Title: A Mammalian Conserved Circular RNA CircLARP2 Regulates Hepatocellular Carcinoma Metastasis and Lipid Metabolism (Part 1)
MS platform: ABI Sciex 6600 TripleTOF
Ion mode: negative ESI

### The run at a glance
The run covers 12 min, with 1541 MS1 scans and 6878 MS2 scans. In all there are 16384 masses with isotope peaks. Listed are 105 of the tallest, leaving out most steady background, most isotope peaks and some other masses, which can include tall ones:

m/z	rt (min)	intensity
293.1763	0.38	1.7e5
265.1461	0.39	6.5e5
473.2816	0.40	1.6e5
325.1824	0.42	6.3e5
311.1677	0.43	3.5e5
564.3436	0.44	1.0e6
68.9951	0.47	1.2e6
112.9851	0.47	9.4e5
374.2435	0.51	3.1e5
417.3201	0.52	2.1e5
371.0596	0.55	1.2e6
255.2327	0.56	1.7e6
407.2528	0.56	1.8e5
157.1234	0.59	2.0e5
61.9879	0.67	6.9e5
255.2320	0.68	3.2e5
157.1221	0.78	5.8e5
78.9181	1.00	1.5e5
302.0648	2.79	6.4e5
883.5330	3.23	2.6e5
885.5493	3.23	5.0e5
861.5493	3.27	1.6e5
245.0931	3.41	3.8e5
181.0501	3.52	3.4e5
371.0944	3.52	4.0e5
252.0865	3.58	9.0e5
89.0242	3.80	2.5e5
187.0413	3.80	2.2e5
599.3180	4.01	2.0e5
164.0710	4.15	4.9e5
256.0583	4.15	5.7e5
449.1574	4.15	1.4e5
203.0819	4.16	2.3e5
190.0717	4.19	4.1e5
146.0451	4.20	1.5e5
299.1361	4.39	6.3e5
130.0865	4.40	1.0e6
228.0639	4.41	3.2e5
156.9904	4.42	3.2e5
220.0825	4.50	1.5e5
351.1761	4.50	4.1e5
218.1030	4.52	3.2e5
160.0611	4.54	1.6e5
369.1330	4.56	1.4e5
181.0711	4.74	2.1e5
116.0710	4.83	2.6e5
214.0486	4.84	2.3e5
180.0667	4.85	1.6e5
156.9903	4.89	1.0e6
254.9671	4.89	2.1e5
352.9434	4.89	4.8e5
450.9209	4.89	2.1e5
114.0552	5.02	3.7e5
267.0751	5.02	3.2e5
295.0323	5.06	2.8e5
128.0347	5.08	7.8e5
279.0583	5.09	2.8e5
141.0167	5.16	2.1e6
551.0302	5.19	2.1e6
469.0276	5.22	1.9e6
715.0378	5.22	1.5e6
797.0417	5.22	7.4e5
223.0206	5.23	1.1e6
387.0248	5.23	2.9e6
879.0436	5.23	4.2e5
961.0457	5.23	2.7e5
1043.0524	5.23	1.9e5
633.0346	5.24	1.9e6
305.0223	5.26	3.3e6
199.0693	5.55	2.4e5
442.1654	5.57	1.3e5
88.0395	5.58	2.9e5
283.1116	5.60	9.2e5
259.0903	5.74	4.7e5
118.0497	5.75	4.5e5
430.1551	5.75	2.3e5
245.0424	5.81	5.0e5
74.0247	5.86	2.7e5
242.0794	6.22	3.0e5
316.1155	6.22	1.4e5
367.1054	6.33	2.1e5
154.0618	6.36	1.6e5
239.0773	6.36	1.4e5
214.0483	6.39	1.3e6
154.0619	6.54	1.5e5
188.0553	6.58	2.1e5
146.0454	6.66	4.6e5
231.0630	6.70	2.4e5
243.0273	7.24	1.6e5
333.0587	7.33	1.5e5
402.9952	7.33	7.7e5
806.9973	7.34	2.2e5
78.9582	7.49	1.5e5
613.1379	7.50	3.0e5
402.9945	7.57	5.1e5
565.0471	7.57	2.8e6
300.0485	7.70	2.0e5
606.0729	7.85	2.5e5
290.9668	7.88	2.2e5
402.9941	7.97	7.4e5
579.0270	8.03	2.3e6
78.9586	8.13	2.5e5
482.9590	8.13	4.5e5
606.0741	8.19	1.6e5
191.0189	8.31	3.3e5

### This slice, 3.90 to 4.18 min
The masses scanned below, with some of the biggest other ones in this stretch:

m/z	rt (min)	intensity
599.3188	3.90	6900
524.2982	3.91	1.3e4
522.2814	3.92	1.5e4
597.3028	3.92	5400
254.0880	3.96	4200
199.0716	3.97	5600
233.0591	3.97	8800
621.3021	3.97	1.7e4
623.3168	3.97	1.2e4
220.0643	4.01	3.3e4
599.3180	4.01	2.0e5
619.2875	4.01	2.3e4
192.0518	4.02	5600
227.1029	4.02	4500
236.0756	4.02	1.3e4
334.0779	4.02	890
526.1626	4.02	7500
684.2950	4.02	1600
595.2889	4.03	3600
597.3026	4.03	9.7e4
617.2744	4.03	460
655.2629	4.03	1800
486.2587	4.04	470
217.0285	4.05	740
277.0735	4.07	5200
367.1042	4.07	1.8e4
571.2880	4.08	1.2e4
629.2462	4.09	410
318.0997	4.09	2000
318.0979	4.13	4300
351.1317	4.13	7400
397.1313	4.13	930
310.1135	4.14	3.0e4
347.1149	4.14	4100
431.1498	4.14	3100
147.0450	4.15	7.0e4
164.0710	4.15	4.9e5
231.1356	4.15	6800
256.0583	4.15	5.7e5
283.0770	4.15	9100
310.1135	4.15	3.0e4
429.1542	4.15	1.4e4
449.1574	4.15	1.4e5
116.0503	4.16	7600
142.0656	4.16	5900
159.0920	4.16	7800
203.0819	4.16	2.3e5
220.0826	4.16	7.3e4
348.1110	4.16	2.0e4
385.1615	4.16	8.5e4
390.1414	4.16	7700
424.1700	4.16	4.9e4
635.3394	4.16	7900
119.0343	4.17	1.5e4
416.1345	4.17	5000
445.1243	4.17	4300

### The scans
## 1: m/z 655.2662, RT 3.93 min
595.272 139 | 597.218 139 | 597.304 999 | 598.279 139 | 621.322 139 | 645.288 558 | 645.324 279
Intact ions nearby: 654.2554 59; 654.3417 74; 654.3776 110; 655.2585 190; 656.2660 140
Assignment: The ion is C29H49ClO12P-. This ion alone may not settle the call. Much of the strong signal is not assigned to this ion.

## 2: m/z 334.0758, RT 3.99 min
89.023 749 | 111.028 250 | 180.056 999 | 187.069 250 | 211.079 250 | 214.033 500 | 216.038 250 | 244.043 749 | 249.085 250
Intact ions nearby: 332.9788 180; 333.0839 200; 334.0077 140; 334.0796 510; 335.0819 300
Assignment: Best ion formula, uncertain: C10H15F3NO8-. This ion alone may not settle the call. (p = 0.68).
Fragment ions:
- m/z 211.079 C8H13F2O4-
- m/z 89.023 C3H5O3-

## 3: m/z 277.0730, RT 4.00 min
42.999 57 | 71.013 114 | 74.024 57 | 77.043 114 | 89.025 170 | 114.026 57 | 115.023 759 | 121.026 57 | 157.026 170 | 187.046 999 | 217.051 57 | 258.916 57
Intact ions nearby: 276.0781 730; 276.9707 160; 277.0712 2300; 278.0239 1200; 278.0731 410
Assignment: By mass alone: 74.024 C2H4NO2-, 71.013 C3H3O2-. No confident formula. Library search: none.

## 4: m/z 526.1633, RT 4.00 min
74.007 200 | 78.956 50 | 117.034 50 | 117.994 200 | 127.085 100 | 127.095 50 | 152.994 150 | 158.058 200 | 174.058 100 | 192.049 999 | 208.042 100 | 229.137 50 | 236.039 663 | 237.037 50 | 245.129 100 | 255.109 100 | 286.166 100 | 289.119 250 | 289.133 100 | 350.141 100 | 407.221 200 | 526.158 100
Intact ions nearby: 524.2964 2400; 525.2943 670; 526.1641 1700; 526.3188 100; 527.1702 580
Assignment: The ion is C26H28N3O7S-. (p = 0.94). Class: Peptidomimetics.
Fragment ions:
- m/z 289.133 C19H17N2O-
- m/z 289.119 C15H17N2O4-
- m/z 245.129 C14H17N2O2-
- m/z 237.037 C15H9OS-
- m/z 236.039 C11H10NO3S-
- m/z 192.049 C10H10NOS-
- m/z 174.058 C7H12NO2S-
- m/z 158.058 C5H8N3O3-
- m/z 117.034 C8H5O-
- m/z 74.007 C2H4NS-

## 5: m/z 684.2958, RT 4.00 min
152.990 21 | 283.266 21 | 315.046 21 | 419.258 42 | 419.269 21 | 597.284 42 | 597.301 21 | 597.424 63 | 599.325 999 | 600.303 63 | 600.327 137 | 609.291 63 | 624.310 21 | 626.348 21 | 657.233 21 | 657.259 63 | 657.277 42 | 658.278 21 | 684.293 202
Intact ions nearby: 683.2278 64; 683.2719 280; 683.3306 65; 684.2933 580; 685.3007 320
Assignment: Tentative formulas, best first: C29H51NO15P- 0.16. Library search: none.

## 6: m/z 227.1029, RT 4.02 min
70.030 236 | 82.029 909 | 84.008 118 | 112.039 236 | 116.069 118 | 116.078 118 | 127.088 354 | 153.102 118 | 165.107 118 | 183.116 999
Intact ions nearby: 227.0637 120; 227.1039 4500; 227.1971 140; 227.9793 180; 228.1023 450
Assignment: The ion is C10H15N2O4-. (p = 1.00). Class: Carboxylic acids and derivatives.
Fragment ions:
- m/z 153.102 C8H13N2O- (loss of C2H2O3)
- m/z 127.088 C6H11N2O-
- m/z 84.008 C3H2NO2-
- m/z 82.029 C4H4NO-
- m/z 70.030 C3H4NO-

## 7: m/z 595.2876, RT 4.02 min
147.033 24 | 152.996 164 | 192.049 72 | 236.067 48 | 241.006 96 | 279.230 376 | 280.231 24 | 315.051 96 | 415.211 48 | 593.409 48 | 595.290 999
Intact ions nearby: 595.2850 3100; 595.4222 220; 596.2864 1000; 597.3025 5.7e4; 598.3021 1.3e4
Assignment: The ion is C27H48O12P-.

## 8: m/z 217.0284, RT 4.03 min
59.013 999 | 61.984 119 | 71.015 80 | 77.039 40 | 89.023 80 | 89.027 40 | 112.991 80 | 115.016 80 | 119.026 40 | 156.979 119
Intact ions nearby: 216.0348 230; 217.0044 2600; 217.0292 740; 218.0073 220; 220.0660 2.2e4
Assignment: Tentative formulas, best first: C7H9N2O4S- 0.89. The first would be C7H10N2O4S as [M-H]-. Under C7H9N2O4S-: assigned ions: 115.016 C3H3N2O3-, 112.991 CH5O4S-, 89.023 C3H5O3-, 71.015 C3H3O2-, 59.013 C2H3O2-. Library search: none. The spectrum may be mixed.

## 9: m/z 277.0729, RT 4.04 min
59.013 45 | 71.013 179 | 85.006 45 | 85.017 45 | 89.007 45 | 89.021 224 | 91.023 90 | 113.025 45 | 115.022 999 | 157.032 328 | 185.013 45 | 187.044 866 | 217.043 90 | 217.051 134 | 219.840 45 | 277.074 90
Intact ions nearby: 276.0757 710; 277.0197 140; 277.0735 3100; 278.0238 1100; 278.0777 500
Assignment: Mass differences fit C2H4O2 to 217.051. By mass alone: 71.013 C3H3O2-. No confident formula. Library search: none.

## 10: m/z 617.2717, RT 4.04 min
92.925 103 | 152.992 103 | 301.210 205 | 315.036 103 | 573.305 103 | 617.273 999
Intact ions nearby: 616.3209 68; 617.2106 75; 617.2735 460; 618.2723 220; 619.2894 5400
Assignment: Tentatively the lipid LPI 18:2 (C27H49O12P, [M+Na-2H]-). This ion alone may not settle the call. (p = 0.69).
Fragment ions:
- m/z 617.273 C27H47NaO12P- precursor
- m/z 152.992 CH7NaO5P-

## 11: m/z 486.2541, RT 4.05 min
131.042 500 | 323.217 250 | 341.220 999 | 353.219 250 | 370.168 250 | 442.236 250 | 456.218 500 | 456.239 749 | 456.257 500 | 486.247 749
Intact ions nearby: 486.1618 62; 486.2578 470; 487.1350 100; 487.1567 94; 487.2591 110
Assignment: Tentative formulas, best first: C24H40NO7S- 0.26. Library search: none.

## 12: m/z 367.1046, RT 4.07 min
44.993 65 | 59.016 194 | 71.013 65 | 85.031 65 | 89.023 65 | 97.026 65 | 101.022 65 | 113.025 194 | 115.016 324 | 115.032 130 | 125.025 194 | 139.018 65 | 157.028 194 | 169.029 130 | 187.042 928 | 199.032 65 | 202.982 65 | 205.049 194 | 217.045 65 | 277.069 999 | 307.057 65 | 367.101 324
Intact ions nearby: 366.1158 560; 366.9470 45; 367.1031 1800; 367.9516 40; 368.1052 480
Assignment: Mass differences fit C6H10O5 to 205.049, C6H12O6 to 187.042. By mass alone: 113.025 C5H5O3-, 89.023 C3H5O3-, 85.031 C4H5O2-, 71.013 C3H3O2-. Commonly read as 113.025 (hexuronic acid or hexose fragment), though other structures fit. No confident formula. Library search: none.

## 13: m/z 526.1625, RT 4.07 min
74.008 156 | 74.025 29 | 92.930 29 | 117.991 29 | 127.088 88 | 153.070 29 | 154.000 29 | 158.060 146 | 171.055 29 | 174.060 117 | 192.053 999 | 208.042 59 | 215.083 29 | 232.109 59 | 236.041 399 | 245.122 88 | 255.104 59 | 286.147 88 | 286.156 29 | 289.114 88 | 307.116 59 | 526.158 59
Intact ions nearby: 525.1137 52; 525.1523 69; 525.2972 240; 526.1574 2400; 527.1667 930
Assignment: Tentatively CC1(C)SC(C(NC(=O)Cc2ccccc2)C(=O)O)N(C(=O)CNC(=O)Cc2ccccc2)C1C(=O)O or a related isomer (C26H29N3O7S, [M-H]-). (p = 0.50). Class: Peptidomimetics.
Fragment ions:
- m/z 245.122 C12H21O3S-
- m/z 232.109 C12H14N3O2-
- m/z 192.053 C6H10NO6-
- m/z 174.060 C7H12NO2S-
- m/z 158.060 C10H8NO-
- m/z 127.088 C6H11N2O-
- m/z 74.008 C2H4NS-
Ranked candidates for C26H29N3O7S [M-H]-:
- CC1(C)SC(C(NC(=O)Cc2ccccc2)C(=O)O)N(C(=O)CNC(=O)Cc2ccccc2)C1C(=O)O 0.26
- other 0.74

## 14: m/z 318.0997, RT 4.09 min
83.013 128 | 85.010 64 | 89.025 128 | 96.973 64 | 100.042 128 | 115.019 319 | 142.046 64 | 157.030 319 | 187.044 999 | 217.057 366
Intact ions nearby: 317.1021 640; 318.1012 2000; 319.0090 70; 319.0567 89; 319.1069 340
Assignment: Mass differences fit C8H13NO5 to 115.019. Tentative formulas, best first: C13H20NO6S- 0.13. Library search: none.

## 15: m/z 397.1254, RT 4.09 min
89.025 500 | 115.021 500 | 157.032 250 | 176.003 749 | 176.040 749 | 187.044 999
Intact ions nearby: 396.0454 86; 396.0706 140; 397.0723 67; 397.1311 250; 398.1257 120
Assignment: Tentative formulas, best first: C21H21N2O4S- 0.11. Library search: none.

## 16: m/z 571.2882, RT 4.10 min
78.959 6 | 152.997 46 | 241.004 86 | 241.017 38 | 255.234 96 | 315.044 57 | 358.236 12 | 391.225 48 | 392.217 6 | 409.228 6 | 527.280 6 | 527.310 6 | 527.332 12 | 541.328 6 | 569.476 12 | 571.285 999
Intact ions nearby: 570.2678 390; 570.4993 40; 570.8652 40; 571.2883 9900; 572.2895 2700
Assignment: The ion is C25H48O12P-. (p = 1.00). Class: Glycerophospholipids.
Fragment ions:
- m/z 571.285 C25H48O12P- precursor
- m/z 391.225 C19H36O6P-
- m/z 255.234 C16H31O2-
- m/z 78.959 O3P-

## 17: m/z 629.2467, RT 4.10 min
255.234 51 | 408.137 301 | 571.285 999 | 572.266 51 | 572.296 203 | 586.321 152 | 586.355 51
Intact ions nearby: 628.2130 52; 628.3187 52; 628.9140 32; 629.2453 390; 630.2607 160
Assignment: Best ion formula, uncertain: C27H47ClO12P-. This ion alone may not settle the call. Much of the strong signal is not assigned to this ion.

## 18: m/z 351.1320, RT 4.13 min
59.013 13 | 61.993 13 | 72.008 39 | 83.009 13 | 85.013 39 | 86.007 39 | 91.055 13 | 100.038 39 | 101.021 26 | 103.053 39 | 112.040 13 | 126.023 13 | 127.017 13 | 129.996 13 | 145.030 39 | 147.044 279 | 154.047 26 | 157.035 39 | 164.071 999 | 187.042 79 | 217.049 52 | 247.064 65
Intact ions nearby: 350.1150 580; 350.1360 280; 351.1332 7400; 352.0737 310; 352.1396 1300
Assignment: Tentative formulas, best first: C15H19N4O6- 0.21. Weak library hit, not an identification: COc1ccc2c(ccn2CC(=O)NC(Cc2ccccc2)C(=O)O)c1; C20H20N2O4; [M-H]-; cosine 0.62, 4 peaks.

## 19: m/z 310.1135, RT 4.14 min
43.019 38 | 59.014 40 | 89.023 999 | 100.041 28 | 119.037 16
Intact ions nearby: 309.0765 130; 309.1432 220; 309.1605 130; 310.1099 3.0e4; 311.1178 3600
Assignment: Likely formula C11H21NO9 ([M-H]-, ion C11H20NO9-). (p = 0.76).
Fragment ions:
- m/z 89.023 C3H5O3-
- m/z 59.014 C2H3O2-

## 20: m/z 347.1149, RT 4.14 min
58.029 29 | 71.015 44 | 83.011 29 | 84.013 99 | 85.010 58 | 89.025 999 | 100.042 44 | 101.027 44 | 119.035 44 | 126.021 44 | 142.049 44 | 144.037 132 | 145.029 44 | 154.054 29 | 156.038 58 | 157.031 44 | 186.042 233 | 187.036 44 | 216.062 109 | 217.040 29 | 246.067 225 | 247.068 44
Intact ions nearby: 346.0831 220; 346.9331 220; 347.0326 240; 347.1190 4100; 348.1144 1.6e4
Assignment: Mass differences fit C8H13NO5 to 144.037. By mass alone: 89.025 C3H5O3-. Commonly read as 89.025 (lactate), though other structures fit. No confident formula. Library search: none.

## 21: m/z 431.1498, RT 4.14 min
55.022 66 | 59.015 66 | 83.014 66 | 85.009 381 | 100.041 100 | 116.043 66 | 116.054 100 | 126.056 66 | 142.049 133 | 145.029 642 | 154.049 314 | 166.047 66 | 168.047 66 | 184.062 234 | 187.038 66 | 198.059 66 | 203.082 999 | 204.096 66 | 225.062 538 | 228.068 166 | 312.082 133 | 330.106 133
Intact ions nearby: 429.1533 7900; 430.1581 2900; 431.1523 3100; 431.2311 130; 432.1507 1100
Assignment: Mass differences fit C8H13NO5 to 228.068. By mass alone: 100.041 C4H6NO2-, 59.015 C2H3O2-. No confident formula. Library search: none.

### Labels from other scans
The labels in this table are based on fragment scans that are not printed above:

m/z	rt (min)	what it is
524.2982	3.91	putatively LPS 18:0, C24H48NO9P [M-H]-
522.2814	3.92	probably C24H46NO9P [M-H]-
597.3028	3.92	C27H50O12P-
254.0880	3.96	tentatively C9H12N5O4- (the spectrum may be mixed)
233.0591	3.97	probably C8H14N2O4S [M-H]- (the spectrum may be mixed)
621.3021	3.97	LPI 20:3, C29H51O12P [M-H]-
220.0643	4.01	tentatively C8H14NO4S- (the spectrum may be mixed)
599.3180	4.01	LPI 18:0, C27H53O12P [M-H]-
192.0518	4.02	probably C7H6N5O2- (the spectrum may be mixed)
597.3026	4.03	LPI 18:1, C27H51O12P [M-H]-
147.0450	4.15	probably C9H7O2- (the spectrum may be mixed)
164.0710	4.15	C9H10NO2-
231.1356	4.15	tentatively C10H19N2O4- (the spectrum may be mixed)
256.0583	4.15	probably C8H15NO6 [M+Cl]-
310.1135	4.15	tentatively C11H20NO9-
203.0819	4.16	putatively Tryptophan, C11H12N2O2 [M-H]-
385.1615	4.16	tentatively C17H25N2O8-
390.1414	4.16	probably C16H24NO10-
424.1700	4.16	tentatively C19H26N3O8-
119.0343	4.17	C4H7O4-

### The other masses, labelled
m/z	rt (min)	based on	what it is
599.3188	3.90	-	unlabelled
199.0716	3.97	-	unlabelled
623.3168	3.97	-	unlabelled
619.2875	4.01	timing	probably [M+Na-2H]- of the molecule that gives 597.3026 (LPI 18:1)
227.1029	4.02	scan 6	C10H15N2O4-
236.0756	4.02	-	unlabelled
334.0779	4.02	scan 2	tentatively C10H15F3NO8-
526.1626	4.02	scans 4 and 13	tentatively CC1(C)SC(C(NC(=O)Cc2ccccc2)C(=O)O)N(C(=O)CNC(=O)Cc2ccccc2)C1C(=O)O or an isomer, C26H29N3O7S [M-H]-
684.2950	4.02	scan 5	unlabelled
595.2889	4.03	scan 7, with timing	probably [M-H]- of the molecule that gives 617.2744 (tentatively LPI 18:2)
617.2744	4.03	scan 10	tentatively LPI 18:2, C27H49O12P [M+Na-2H]-
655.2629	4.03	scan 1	probably C29H49ClO12P- (the spectrum may be mixed)
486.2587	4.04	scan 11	unlabelled
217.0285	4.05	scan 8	unlabelled
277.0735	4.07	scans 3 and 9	unlabelled
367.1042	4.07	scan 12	unlabelled
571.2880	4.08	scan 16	C25H48O12P-
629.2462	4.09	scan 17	tentatively C27H47ClO12P- (the spectrum may be mixed)
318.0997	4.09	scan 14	unlabelled
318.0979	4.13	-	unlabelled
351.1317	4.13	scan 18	unlabelled
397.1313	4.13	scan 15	unlabelled
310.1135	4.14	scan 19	probably C11H21NO9 [M-H]-
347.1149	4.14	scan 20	unlabelled
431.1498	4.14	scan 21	unlabelled
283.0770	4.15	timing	probably [M+NO3]- of the molecule that gives 256.0583 (C8H15NO6)
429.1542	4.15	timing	probably [2M+Na-2H]- of the molecule that gives 203.0819 (putatively Tryptophan)
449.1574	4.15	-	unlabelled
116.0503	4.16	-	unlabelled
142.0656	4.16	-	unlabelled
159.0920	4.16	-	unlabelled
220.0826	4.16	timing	probably [M-H]- of the molecule that gives 256.0583 (C8H15NO6)
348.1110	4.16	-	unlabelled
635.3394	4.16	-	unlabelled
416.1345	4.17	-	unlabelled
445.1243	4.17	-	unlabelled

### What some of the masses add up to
- At 4.03 min, 2 masses probably come from one molecule, LPI 18:1 (C27H51O12P): 597.3026 [M-H]- and 619.2875 [M+Na-2H]-.
- At 4.03 min, 2 masses probably come from one molecule, tentatively LPI 18:2 (C27H49O12P): 617.2744 [M+Na-2H]- and 595.2889 [M-H]-.
- At 4.15 min, 3 masses probably come from one molecule, C8H15NO6: 256.0583 [M+Cl]-, 220.0826 [M-H]- and 283.0770 [M+NO3]-.
- At 4.16 min, 2 masses probably come from one molecule, putatively Tryptophan (C11H12N2O2): 203.0819 [M-H]- and 429.1542 [2M+Na-2H]-.